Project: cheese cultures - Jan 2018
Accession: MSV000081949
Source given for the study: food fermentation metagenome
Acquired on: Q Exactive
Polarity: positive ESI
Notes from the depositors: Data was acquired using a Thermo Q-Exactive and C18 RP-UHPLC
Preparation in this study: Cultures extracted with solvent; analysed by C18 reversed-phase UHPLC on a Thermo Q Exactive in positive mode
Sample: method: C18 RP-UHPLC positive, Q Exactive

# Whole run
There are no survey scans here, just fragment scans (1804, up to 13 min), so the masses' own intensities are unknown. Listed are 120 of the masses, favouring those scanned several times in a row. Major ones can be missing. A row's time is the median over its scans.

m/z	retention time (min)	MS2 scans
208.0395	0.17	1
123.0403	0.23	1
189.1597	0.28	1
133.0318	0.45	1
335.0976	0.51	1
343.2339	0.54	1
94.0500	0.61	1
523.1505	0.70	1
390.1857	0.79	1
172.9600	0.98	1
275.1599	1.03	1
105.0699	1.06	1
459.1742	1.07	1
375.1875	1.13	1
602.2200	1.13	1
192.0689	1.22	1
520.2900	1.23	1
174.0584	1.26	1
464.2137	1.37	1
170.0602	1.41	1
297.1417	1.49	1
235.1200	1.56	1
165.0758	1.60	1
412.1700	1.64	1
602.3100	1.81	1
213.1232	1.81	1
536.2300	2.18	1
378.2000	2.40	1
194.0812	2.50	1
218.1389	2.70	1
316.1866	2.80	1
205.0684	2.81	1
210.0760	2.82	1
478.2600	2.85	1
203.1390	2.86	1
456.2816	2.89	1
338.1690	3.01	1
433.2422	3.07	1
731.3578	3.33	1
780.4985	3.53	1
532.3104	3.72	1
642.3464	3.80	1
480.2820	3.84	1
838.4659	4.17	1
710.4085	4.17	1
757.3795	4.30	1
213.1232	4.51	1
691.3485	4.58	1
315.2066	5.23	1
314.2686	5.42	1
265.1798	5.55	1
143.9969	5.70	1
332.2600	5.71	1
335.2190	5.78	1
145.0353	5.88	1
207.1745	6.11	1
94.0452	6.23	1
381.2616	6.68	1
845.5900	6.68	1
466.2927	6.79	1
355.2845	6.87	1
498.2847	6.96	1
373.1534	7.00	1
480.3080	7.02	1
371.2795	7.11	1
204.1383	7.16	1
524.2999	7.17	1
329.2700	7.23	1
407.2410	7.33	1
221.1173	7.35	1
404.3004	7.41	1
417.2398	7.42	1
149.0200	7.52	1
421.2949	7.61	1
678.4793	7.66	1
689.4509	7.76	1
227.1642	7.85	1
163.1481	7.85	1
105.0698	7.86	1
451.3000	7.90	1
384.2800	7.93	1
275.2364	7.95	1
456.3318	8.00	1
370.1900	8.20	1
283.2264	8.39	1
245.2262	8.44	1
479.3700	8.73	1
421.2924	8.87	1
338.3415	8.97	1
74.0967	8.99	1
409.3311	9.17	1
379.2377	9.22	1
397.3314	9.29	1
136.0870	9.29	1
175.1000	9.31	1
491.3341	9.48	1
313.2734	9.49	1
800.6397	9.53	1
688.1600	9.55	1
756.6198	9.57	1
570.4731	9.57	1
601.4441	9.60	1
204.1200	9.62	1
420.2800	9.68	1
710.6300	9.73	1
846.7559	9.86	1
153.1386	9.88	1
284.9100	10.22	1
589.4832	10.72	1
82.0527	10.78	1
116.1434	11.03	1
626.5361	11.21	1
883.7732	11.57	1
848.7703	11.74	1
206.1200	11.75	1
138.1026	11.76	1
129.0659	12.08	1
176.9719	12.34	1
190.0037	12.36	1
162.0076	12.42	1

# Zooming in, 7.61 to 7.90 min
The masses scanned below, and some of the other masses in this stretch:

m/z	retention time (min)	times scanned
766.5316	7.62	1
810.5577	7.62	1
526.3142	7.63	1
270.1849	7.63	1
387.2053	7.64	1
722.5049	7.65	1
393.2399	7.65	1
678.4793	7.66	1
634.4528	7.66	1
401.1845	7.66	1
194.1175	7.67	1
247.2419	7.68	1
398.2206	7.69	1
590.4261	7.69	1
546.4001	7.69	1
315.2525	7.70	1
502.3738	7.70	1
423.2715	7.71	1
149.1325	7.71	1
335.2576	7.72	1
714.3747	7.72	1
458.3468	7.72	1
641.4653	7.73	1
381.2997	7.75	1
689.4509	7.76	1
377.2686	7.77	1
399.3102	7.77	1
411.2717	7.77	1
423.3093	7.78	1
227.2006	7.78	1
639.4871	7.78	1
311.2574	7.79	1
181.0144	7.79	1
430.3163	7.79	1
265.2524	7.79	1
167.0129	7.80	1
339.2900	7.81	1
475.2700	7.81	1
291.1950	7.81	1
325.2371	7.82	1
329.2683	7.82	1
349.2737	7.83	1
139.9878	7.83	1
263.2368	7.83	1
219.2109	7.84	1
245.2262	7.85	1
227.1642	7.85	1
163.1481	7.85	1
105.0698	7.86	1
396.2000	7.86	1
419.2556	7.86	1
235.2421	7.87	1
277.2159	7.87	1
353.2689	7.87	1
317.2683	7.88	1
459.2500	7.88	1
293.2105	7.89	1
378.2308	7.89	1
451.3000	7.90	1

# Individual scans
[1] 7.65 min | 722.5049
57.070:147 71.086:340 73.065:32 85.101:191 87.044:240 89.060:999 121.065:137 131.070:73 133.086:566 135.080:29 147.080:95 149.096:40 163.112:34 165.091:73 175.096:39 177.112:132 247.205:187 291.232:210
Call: [M+NH4]+ of C37H68O12; a weak lead is CCCCCCCCCc1ccc(OCCOCCOCCOCCOCCOCCOCCOCCOCCOCCOCCO)cc1 or something close to it.
Peak assignments:
  57.070 = C4H9+
  71.086 = C5H11+
  85.101 = C6H13+
  87.044 = C4H7O2+
  89.060 = C4H9O2+
  121.065 = C8H9O+
  131.070 = C6H11O3+
  133.086 = C6H13O3+
  147.080 = C10H11O+
  149.096 = C10H13O+
  165.091 = C10H13O2+
  177.112 = C8H17O4+
  247.205 = C17H27O+
  291.232 = C19H31O2+
Ranked candidates for C37H68O12 [M+NH4]+:
  CCCCCCCCCc1ccc(OCCOCCOCCOCCOCCOCCOCCOCCOCCOCCOCCO)cc1 0.37
  CCCCCCC(C)(C)c1ccc(OCCOCCOCCOCCOCCOCCOCCOCCOCCOCCOCCO)cc1 0.11
  CCC(C)CCC(CC)c1ccc(OCCOCCOCCOCCOCCOCCOCCOCCOCCOCCOCCO)cc1 0.06
  other 0.46

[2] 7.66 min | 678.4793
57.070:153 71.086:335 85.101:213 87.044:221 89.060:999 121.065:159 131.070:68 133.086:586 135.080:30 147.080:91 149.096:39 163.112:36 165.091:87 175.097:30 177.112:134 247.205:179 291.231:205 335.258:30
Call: [M+NH4]+ of C35H64O11; a weak lead is CCCCCCCCCc1ccc(OCCOCCOCCOCCOCCOCCOCCOCCOCCOCCO)cc1 or something close to it.
Peak assignments:
  57.070 = C4H9+
  71.086 = C5H11+
  85.101 = C6H13+
  87.044 = C4H7O2+
  89.060 = C4H9O2+
  121.065 = C8H9O+
  131.070 = C6H11O3+
  133.086 = C6H13O3+
  147.080 = C10H11O+
  165.091 = C10H13O2+
  177.112 = C8H17O4+
  247.205 = C17H27O+
  291.231 = C19H31O2+
Ranked candidates for C35H64O11 [M+NH4]+:
  CCCCCCCCCc1ccc(OCCOCCOCCOCCOCCOCCOCCOCCOCCOCCO)cc1 0.18
  CCCCCCC(C)(C)c1ccc(OCCOCCOCCOCCOCCOCCOCCOCCOCCOCCO)cc1 0.14
  CC(C)CC(C)CC(C)c1ccc(OCCOCCOCCOCCOCCOCCOCCOCCOCCOCCO)cc1 0.06
  other 0.62

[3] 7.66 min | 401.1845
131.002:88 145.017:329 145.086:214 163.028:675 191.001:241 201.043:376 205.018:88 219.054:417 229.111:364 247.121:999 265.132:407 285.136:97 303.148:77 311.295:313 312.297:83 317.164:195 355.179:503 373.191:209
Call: Neutral losses: CO to 373.191, CH2O2 to 355.179. By mass alone: 145.086 C7H13O3+. Formula: undetermined. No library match.

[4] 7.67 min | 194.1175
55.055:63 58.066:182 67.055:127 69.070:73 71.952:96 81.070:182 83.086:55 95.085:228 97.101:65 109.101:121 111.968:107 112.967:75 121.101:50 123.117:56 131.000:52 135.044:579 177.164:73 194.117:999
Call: Ion C11H16NO2+, likely [M+H]+ of C11H15NO2; structure open.
Peak assignments:
  55.055 = C4H7+ (loss of C7H9NO2)
  58.066 = C3H8N+ (loss of C8H8O2)
  67.055 = C5H7+ (loss of C6H9NO2)
  69.070 = C5H9+ (loss of C6H7NO2)
  81.070 = C6H9+ (loss of C5H7NO2)
  83.086 = C6H11+ (loss of C5H5NO2)
  95.085 = C7H11+ (loss of C4H5NO2)
  97.101 = C7H13+ (loss of C4H3NO2)
  109.101 = C8H13+ (loss of C3H3NO2)
  121.101 = C9H13+ (loss of C2H3NO2)
  123.117 = C9H15+ (loss of C2HNO2)
  135.044 = C8H7O2+ (loss of C3H9N)
  194.117 = precursor

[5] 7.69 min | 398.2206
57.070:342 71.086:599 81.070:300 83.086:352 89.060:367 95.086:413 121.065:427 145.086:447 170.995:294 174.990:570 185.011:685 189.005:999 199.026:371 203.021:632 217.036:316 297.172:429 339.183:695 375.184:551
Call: By mass alone: 145.086 C7H13O3+, 121.065 C8H9O+, 95.086 C7H11+, 89.060 C4H9O2+, 83.086 C6H11+, 81.070 C6H9+, 71.086 C5H11+, 57.070 C4H9+. Commonly read as 89.060 (polyethylene glycol unit), though other structures fit. Formula candidates: C17H36NO7S+ 0.13. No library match.

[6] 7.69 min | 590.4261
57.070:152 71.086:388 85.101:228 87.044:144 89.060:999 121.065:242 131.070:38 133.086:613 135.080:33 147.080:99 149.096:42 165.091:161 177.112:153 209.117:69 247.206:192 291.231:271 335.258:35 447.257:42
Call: [M+NH4]+ of C31H56O9; a weak lead is CCCCCCCCCc1ccc(OCCOCCOCCOCCOCCOCCOCCOCCO)cc1 or something close to it. Likely class: Phenol ethers.
Peak assignments:
  57.070 = C4H9+
  71.086 = C5H11+
  85.101 = C6H13+
  87.044 = C4H7O2+
  121.065 = C8H9O+
  147.080 = C10H11O+
  149.096 = C10H13O+
  165.091 = C10H13O2+
  209.117 = C12H17O3+
  247.206 = C17H27O+
  291.231 = C19H31O2+
  447.257 = C22H39O9+ (loss of C9H21N)
Ranked candidates for C31H56O9 [M+NH4]+:
  CCCCCCCCCc1ccc(OCCOCCOCCOCCOCCOCCOCCOCCO)cc1 0.30
  CCCCCCC(C)(C)c1ccc(OCCOCCOCCOCCOCCOCCOCCOCCO)cc1 0.20
  other 0.50

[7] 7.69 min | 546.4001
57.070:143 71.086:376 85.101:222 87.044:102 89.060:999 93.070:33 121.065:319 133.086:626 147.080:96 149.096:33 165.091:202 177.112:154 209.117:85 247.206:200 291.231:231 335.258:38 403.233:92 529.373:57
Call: [M+NH4]+ of C29H52O8; a weak lead is CCCCCCCCCc1ccc(OCCOCCOCCOCCOCCOCCOCCO)cc1 or something close to it.
Peak assignments:
  57.070 = C4H9+
  71.086 = C5H11+
  85.101 = C6H13+
  87.044 = C4H7O2+
  121.065 = C8H9O+
  147.080 = C10H11O+
  165.091 = C10H13O2+
  209.117 = C12H17O3+
  247.206 = C17H27O+
  291.231 = C19H31O2+
  403.233 = C20H35O8+ (loss of C9H21N)
  529.373 = C29H53O8+ (loss of NH3)
Ranked candidates for C29H52O8 [M+NH4]+:
  CCCCCCCCCc1ccc(OCCOCCOCCOCCOCCOCCOCCO)cc1 0.22
  CCCCCCC(C)(C)c1ccc(OCCOCCOCCOCCOCCOCCOCCO)cc1 0.18
  other 0.60

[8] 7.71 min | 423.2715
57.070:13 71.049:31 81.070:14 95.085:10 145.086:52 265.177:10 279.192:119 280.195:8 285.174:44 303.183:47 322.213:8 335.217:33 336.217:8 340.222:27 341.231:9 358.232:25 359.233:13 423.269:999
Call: By mass alone: 145.086 C7H13O3+, 95.085 C7H11+, 81.070 C6H9+, 71.049 C4H7O+, 57.070 C4H9+. Formula: undetermined. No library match.

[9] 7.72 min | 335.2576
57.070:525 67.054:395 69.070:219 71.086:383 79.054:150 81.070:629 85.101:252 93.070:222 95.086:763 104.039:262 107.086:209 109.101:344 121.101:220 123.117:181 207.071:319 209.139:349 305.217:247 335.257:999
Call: Ion formula probably C19H36NaO3+.
Peak assignments:
  57.070 = C4H9+
  67.054 = C5H7+
  69.070 = C5H9+
  71.086 = C5H11+
  79.054 = C6H7+
  81.070 = C6H9+
  85.101 = C6H13+
  93.070 = C7H9+
  95.086 = C7H11+
  107.086 = C8H11+
  109.101 = C8H13+
  121.101 = C9H13+
  123.117 = C9H15+
  335.257 = precursor

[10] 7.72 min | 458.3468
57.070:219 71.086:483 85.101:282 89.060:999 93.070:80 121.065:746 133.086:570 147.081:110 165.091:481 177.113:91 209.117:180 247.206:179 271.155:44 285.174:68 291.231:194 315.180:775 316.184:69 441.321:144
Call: Ion C25H48NO6+, likely [M+NH4]+ of C25H44O6; structure open. Likely class: Benzene and substituted derivatives.
Peak assignments:
  57.070 = C4H9+
  71.086 = C5H11+
  85.101 = C6H13+
  93.070 = C7H9+
  121.065 = C8H9O+
  147.081 = C10H11O+
  165.091 = C10H13O2+
  209.117 = C12H17O3+
  247.206 = C17H27O+
  271.155 = C14H23O5+ (loss of C11H25NO)
  315.180 = C16H27O6+ (loss of C9H21N)
  441.321 = C25H45O6+ (loss of NH3)
Ranked candidates for C25H44O6 [M+NH4]+:
  CCCCCCC(C)(C)c1ccc(OCCOCCOCCOCCOCCO)cc1 0.28
  CCCCCCCCCc1ccc(OCCOCCOCCOCCOCCO)cc1 0.14
  other 0.58

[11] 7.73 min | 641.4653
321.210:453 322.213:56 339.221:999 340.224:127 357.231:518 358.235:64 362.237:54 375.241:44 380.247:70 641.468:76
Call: Formula candidates: C35H66N2O6P+ 0.09. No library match.

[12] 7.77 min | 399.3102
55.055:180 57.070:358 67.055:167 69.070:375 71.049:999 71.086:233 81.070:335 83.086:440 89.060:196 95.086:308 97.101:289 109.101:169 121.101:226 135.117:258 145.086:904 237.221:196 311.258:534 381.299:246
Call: Ion C23H43O5+, likely [M+H]+ of C23H42O5; structure open.
Peak assignments:
  55.055 = C4H7+
  57.070 = C4H9+
  67.055 = C5H7+
  69.070 = C5H9+
  71.049 = C4H7O+
  71.086 = C5H11+
  81.070 = C6H9+
  83.086 = C6H11+
  95.086 = C7H11+
  97.101 = C7H13+
  109.101 = C8H13+
  121.101 = C9H13+
  135.117 = C10H15+
  145.086 = C7H13O3+
  237.221 = C16H29O+ (loss of C7H14O4)
  311.258 = C19H35O3+ (loss of C4H8O2)
  381.299 = C23H41O4+ (loss of H2O)

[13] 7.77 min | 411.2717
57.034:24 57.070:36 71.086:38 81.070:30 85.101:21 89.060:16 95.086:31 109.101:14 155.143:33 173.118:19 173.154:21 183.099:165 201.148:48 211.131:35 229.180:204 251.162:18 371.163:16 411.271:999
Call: Ion formula probably C21H40NaO6+.
Peak assignments:
  57.034 = C3H5O+
  57.070 = C4H9+
  71.086 = C5H11+
  81.070 = C6H9+
  85.101 = C6H13+
  95.086 = C7H11+
  109.101 = C8H13+
  155.143 = C10H19O+
  173.118 = C9H17O3+
  173.154 = C10H21O2+
  183.099 = C8H16NaO3+
  201.148 = C11H21O3+
  211.131 = C10H20NaO3+
  229.180 = C13H25O3+ (loss of C8H15NaO3)
  251.162 = C13H24NaO3+ (loss of C8H16O3)
  411.271 = precursor

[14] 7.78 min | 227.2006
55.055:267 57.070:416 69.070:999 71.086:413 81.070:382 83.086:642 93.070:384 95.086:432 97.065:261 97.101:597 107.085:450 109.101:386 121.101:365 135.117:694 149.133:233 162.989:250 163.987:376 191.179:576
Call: Composition C14H27O2+; not identified further.
Peak assignments:
  55.055 = C4H7+ (loss of C10H20O2)
  57.070 = C4H9+ (loss of C10H18O2)
  69.070 = C5H9+ (loss of C9H18O2)
  71.086 = C5H11+ (loss of C9H16O2)
  81.070 = C6H9+ (loss of C8H18O2)
  83.086 = C6H11+ (loss of C8H16O2)
  93.070 = C7H9+
  95.086 = C7H11+ (loss of C7H16O2)
  97.065 = C6H9O+ (loss of C8H18O)
  97.101 = C7H13+ (loss of C7H14O2)
  107.085 = C8H11+
  109.101 = C8H13+ (loss of C6H14O2)
  121.101 = C9H13+
  149.133 = C11H17+
  191.179 = C14H23+ (loss of 2 H2O)

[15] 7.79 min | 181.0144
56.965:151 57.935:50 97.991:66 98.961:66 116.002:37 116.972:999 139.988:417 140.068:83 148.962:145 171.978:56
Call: Reads as inorganic or metal-containing ion.

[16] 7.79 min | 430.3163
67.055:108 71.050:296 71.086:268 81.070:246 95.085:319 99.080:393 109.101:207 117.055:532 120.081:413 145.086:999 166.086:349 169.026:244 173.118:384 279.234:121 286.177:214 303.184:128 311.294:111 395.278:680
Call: Ion formula probably C23H44NO6+.
Peak assignments:
  67.055 = C5H7+
  71.050 = C4H7O+
  71.086 = C5H11+
  81.070 = C6H9+
  95.085 = C7H11+
  99.080 = C6H11O+
  109.101 = C8H13+
  117.055 = C5H9O3+
  120.081 = C8H10N+
  145.086 = C7H13O3+
  166.086 = C9H12NO2+
  173.118 = C9H17O3+
  311.294 = C20H39O2+ (loss of C3H5NO4)
  395.278 = C23H39O5+ (loss of H2O + NH3)

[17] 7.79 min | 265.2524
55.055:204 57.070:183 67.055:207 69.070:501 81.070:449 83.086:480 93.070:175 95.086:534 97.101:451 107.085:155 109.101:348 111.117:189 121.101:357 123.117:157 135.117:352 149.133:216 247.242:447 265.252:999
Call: C18H34O2, seen as [M+H-H2O]+: FA 18:1.
Peak assignments:
  55.055 = C4H7+
  57.070 = C4H9+
  67.055 = C5H7+ (loss of C13H26O)
  69.070 = C5H9+ (loss of C13H24O)
  81.070 = C6H9+ (loss of C12H24O)
  83.086 = C6H11+ (loss of C12H22O)
  93.070 = C7H9+ (loss of C11H24O)
  95.086 = C7H11+ (loss of C11H22O)
  97.101 = C7H13+ (loss of C11H20O)
  107.085 = C8H11+ (loss of C10H22O)
  109.101 = C8H13+ (loss of C10H20O)
  111.117 = C8H15+ (loss of C10H18O)
  121.101 = C9H13+ (loss of C9H20O)
  123.117 = C9H15+ (loss of C9H18O)
  135.117 = C10H15+ (loss of C8H18O)
  149.133 = C11H17+ (loss of C7H16O)
  247.242 = C18H31+ (loss of H2O)
  265.252 = precursor

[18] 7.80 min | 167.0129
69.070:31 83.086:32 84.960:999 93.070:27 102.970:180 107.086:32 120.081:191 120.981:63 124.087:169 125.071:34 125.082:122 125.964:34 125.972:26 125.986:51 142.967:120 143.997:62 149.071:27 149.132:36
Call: Likely calcium adduct ion: CaC5H7N2O2+.

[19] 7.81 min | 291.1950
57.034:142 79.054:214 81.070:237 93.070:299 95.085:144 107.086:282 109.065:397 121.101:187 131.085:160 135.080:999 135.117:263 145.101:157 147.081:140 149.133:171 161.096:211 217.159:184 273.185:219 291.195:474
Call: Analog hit: FA 18:3;O | [M+H-H2O]+ | delta +13.9793 | +O -H2. Ion formula C18H27O3+. Probably CH2 oxidized to a carbonyl; the site is not known. The formula is firmer than the structure.
Peak assignments:
  79.054 = C6H7+
  81.070 = C6H9+
  93.070 = C7H9+ (loss of C11H18O3)
  95.085 = C7H11+ (loss of C11H16O3)
  107.086 = C8H11+ (loss of C10H16O3)
  109.065 = C7H9O+ (loss of C11H18O2)
  121.101 = C9H13+ (loss of C9H14O3)
  131.085 = C10H11+ (loss of C8H16O3)
  135.080 = C9H11O+ (loss of C9H16O2)
  135.117 = C10H15+ (loss of C8H12O3)
  145.101 = C11H13+ (loss of C7H14O3)
  147.081 = C10H11O+ (loss of C8H16O2)
  149.133 = C11H17+ (loss of C7H10O3)
  161.096 = C11H13O+ (loss of C7H14O2)
  273.185 = C18H25O2+ (loss of H2O)
  291.195 = precursor

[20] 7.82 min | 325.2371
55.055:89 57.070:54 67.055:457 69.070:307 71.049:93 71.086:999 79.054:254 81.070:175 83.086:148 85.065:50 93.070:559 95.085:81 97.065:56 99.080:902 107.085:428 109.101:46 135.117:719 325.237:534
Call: Ion formula probably C19H33O4+.
Peak assignments:
  55.055 = C4H7+
  57.070 = C4H9+
  67.055 = C5H7+
  69.070 = C5H9+
  71.049 = C4H7O+
  71.086 = C5H11+
  79.054 = C6H7+
  81.070 = C6H9+
  83.086 = C6H11+
  85.065 = C5H9O+
  93.070 = C7H9+
  95.085 = C7H11+
  97.065 = C6H9O+
  99.080 = C6H11O+
  107.085 = C8H11+
  109.101 = C8H13+
  135.117 = C10H15+ (loss of C9H18O4)
  325.237 = precursor

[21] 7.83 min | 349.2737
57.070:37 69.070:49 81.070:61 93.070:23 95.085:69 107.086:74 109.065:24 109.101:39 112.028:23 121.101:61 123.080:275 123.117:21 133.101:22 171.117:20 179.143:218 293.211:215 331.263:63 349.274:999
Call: Ion C22H37O3+, likely [M+H]+ of C22H36O3; structure open. A better scan would help confirm this.
Peak assignments:
  57.070 = C4H9+
  69.070 = C5H9+
  81.070 = C6H9+
  93.070 = C7H9+
  95.085 = C7H11+
  107.086 = C8H11+
  109.065 = C7H9O+
  109.101 = C8H13+
  121.101 = C9H13+
  123.080 = C8H11O+
  123.117 = C9H15+
  133.101 = C10H13+
  171.117 = C13H15+
  179.143 = C12H19O+ (loss of C10H18O2)
  293.211 = C18H29O3+ (loss of C4H8)
  331.263 = C22H35O2+ (loss of H2O)
  349.274 = precursor
Ranked candidates for C22H36O3 [M+H]+:
  12,15-Epoxy-13,14-dimethyleicosa-10,12,14-trienoic acid, CCCCCc1oc(C=CCCCCCCCCC(=O)O)c(C)c1C 0.45
  10-(4-octylfuran-3-yl)dec-8-enoic acid, CCCCCCCCc1cocc1CC=CCCCCCCC(=O)O 0.04
  other 0.51

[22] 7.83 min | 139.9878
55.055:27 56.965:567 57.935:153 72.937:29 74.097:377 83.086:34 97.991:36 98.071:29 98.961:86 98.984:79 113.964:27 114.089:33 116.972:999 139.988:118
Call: Reads as inorganic or metal-containing ion.

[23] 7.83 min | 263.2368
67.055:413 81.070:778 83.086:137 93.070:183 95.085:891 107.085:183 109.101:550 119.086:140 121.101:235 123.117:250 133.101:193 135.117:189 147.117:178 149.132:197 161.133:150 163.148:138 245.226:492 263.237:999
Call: Composition C18H31O+; not identified further.
Peak assignments:
  67.055 = C5H7+ (loss of C13H24O)
  81.070 = C6H9+ (loss of C12H22O)
  83.086 = C6H11+ (loss of C12H20O)
  93.070 = C7H9+ (loss of C11H22O)
  95.085 = C7H11+ (loss of C11H20O)
  107.085 = C8H11+ (loss of C10H20O)
  109.101 = C8H13+ (loss of C10H18O)
  119.086 = C9H11+ (loss of C9H20O)
  121.101 = C9H13+ (loss of C9H18O)
  123.117 = C9H15+ (loss of C9H16O)
  133.101 = C10H13+ (loss of C8H18O)
  135.117 = C10H15+ (loss of C8H16O)
  147.117 = C11H15+ (loss of C7H16O)
  149.132 = C11H17+ (loss of C7H14O)
  161.133 = C12H17+ (loss of C6H14O)
  163.148 = C12H19+ (loss of C6H12O)
  245.226 = C18H29+ (loss of H2O)
  263.237 = precursor

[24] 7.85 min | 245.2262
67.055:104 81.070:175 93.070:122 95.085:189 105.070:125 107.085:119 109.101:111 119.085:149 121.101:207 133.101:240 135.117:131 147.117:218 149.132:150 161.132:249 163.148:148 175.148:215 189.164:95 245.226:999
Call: The ion is best explained as C18H29+.
Peak assignments:
  67.055 = C5H7+ (loss of C13H22)
  81.070 = C6H9+ (loss of C12H20)
  93.070 = C7H9+ (loss of C11H20)
  95.085 = C7H11+ (loss of C11H18)
  105.070 = C8H9+ (loss of C10H20)
  107.085 = C8H11+ (loss of C10H18)
  109.101 = C8H13+ (loss of C10H16)
  119.085 = C9H11+ (loss of C9H18)
  121.101 = C9H13+ (loss of C9H16)
  133.101 = C10H13+ (loss of C8H16)
  135.117 = C10H15+ (loss of C8H14)
  147.117 = C11H15+ (loss of C7H14)
  149.132 = C11H17+ (loss of C7H12)
  161.132 = C12H17+ (loss of C6H12)
  163.148 = C12H19+ (loss of C6H10)
  175.148 = C13H19+ (loss of C5H10)
  189.164 = C14H21+ (loss of C4H8)
  245.226 = precursor

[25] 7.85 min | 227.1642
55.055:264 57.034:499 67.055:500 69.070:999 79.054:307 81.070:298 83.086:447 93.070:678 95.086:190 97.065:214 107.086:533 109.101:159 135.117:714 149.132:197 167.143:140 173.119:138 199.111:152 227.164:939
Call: Composition C13H23O3+; not identified further.
Peak assignments:
  55.055 = C4H7+ (loss of C9H16O3)
  57.034 = C3H5O+ (loss of C10H18O2)
  67.055 = C5H7+ (loss of C8H16O3)
  69.070 = C5H9+ (loss of C8H14O3)
  79.054 = C6H7+ (loss of C7H16O3)
  81.070 = C6H9+ (loss of C7H14O3)
  83.086 = C6H11+ (loss of C7H12O3)
  93.070 = C7H9+ (loss of C6H14O3)
  95.086 = C7H11+ (loss of C6H12O3)
  97.065 = C6H9O+ (loss of C7H14O2)
  107.086 = C8H11+ (loss of C5H12O3)
  109.101 = C8H13+ (loss of C5H10O3)
  135.117 = C10H15+ (loss of C3H8O3)
  149.132 = C11H17+ (loss of C2H6O3)
  167.143 = C11H19O+ (loss of C2H4O2)
  227.164 = precursor

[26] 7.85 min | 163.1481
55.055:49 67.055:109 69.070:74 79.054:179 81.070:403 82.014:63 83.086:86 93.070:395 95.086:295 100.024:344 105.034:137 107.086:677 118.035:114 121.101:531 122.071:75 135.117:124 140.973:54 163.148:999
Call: Composition C12H19+; not identified further.
Peak assignments:
  55.055 = C4H7+ (loss of C8H12)
  67.055 = C5H7+ (loss of C7H12)
  69.070 = C5H9+ (loss of C7H10)
  79.054 = C6H7+ (loss of C6H12)
  81.070 = C6H9+ (loss of C6H10)
  83.086 = C6H11+ (loss of C6H8)
  93.070 = C7H9+ (loss of C5H10)
  95.086 = C7H11+ (loss of C5H8)
  107.086 = C8H11+ (loss of C4H8)
  121.101 = C9H13+ (loss of C3H6)
  135.117 = C10H15+ (loss of C2H4)
  163.148 = precursor

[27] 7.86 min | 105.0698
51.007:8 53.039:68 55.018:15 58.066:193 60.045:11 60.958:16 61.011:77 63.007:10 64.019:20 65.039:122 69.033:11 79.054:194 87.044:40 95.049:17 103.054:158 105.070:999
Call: Composition C8H9+; not identified further.

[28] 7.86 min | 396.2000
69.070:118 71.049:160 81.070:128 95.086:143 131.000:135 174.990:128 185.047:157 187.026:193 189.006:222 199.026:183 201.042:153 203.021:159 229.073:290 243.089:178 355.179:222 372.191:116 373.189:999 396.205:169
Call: By mass alone: 95.086 C7H11+, 81.070 C6H9+, 71.049 C4H7O+, 69.070 C5H9+. Formula: undetermined. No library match.

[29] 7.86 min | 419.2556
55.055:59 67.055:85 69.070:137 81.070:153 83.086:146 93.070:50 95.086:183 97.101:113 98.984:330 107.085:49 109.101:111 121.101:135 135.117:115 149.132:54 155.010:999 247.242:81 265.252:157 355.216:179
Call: [M+H]+ of C21H39O6P; a weak lead is CPA(18:1(9Z)/0:0), CCCCCCCCC=CCCCCCCCC(=O)OCC1COP(=O)(O)O1 or something close to it. Likely class: Glycerophospholipids.
Peak assignments:
  55.055 = C4H7+
  67.055 = C5H7+
  69.070 = C5H9+
  81.070 = C6H9+
  83.086 = C6H11+
  93.070 = C7H9+
  95.086 = C7H11+
  97.101 = C7H13+
  98.984 = H4O4P+
  107.085 = C8H11+
  109.101 = C8H13+
  121.101 = C9H13+
  135.117 = C10H15+
  149.132 = C11H17+
  155.010 = C3H8O5P+
  247.242 = C18H31+ (loss of C3H9O6P)
  265.252 = C18H33O+ (loss of C3H7O5P)

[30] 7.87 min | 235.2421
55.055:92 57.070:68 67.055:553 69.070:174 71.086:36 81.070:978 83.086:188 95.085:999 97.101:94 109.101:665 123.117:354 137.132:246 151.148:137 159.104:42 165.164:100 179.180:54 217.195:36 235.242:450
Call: Composition C17H31+; not identified further.
Peak assignments:
  55.055 = C4H7+ (loss of C13H24)
  57.070 = C4H9+ (loss of C13H22)
  67.055 = C5H7+ (loss of C12H24)
  69.070 = C5H9+ (loss of C12H22)
  81.070 = C6H9+ (loss of C11H22)
  83.086 = C6H11+ (loss of C11H20)
  95.085 = C7H11+ (loss of C10H20)
  97.101 = C7H13+ (loss of C10H18)
  109.101 = C8H13+ (loss of C9H18)
  123.117 = C9H15+ (loss of C8H16)
  137.132 = C10H17+ (loss of C7H14)
  151.148 = C11H19+ (loss of C6H12)
  165.164 = C12H21+ (loss of C5H10)
  179.180 = C13H23+ (loss of C4H8)
  235.242 = precursor
Ranked candidates:
  heptadeca-8,10-dien-7-ol, CCCCCCC=CC=CC(O)CCCCCC as [M+H-H2O]+ 0.14
  heptadeca-9,11-dien-8-ol, CCCCCC=CC=CC(O)CCCCCCC as [M+H-H2O]+ 0.14
  heptadeca-7,9-dien-6-ol, CCCCCCCC=CC=CC(O)CCCCC as [M+H-H2O]+ 0.13
  3Z,6Z,9Z-Heptadecatriene, CCC=CCC=CCC=CCCCCCCC as [M+H]+ 0.08
  other 0.51

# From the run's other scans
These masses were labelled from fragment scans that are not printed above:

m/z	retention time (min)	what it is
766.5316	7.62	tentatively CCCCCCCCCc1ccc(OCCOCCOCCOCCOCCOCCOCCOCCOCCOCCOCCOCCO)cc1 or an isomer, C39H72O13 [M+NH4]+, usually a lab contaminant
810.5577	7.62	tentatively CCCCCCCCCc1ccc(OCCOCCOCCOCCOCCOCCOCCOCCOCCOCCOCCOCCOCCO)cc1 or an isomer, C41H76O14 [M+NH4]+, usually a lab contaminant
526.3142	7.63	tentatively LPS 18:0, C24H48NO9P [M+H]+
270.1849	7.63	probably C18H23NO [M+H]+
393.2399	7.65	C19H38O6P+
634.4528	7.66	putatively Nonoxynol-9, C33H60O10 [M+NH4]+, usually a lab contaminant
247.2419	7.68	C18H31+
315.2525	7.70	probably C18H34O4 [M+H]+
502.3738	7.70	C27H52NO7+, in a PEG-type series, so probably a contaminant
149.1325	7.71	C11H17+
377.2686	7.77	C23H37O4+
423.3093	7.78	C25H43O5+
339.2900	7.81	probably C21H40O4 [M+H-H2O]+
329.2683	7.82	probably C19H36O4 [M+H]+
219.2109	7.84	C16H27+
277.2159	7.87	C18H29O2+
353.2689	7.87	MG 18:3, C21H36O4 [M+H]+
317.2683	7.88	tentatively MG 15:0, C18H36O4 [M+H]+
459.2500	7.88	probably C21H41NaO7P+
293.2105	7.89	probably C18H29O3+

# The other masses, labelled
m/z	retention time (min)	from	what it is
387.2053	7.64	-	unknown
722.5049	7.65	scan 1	tentatively CCCCCCCCCc1ccc(OCCOCCOCCOCCOCCOCCOCCOCCOCCOCCOCCO)cc1 or an isomer, C37H68O12 [M+NH4]+, usually a lab contaminant
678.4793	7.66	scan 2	tentatively CCCCCCCCCc1ccc(OCCOCCOCCOCCOCCOCCOCCOCCOCCOCCO)cc1 or an isomer, C35H64O11 [M+NH4]+, usually a lab contaminant
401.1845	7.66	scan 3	unknown
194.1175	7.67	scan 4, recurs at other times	probably C11H15NO2 [M+H]+ (perhaps background, or a peak's tail)
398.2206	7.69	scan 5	unknown
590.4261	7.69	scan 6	tentatively CCCCCCCCCc1ccc(OCCOCCOCCOCCOCCOCCOCCOCCO)cc1 or an isomer, C31H56O9 [M+NH4]+, usually a lab contaminant
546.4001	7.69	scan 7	tentatively CCCCCCCCCc1ccc(OCCOCCOCCOCCOCCOCCOCCO)cc1 or an isomer, C29H52O8 [M+NH4]+, usually a lab contaminant
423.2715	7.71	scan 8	unknown
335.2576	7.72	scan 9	tentatively C19H36NaO3+
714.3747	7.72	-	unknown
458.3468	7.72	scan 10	probably C25H44O6 [M+NH4]+, in a PEG-type series, so probably a contaminant
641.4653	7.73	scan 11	unknown
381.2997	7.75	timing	probably [M+H-H2O]+ of the molecule that gives 399.3102 (C23H42O5)
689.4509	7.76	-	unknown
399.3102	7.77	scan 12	probably C23H42O5 [M+H]+
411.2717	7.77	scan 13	tentatively C21H40NaO6+
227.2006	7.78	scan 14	C14H27O2+
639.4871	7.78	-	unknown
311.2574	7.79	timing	probably [M+H-H2O]+ of the molecule that gives 329.2683 (C19H36O4)
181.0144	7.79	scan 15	probably an inorganic or metal-containing ion
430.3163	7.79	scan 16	tentatively C23H44NO6+
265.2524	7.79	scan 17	putatively FA 18:1, C18H34O2 [M+H-H2O]+
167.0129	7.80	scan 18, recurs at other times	probably a calcium adduct ion (perhaps background, or a peak's tail)
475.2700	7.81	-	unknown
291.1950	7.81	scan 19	C18H27O3+
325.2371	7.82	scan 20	tentatively C19H33O4+
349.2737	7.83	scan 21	probably C22H36O3 [M+H]+
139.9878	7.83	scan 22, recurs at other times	probably an inorganic or metal-containing ion (perhaps background, or a peak's tail)
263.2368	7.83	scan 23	C18H31O+
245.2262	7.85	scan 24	C18H29+
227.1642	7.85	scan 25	C13H23O3+
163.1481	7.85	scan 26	C12H19+
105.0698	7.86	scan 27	probably C8H9+
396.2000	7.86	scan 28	unknown
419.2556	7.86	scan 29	tentatively CPA(18:1(9Z)/0:0) or an isomer, C21H39O6P [M+H]+
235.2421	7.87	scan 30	C17H31+
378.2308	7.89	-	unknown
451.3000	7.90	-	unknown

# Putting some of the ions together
- At 7.77 min, 2 masses probably come from one molecule, C23H42O5: 399.3102 [M+H]+ and 381.2997 [M+H-H2O]+.
- At 7.82 min, 2 masses probably come from one molecule, C19H36O4: 329.2683 [M+H]+ and 311.2574 [M+H-H2O]+.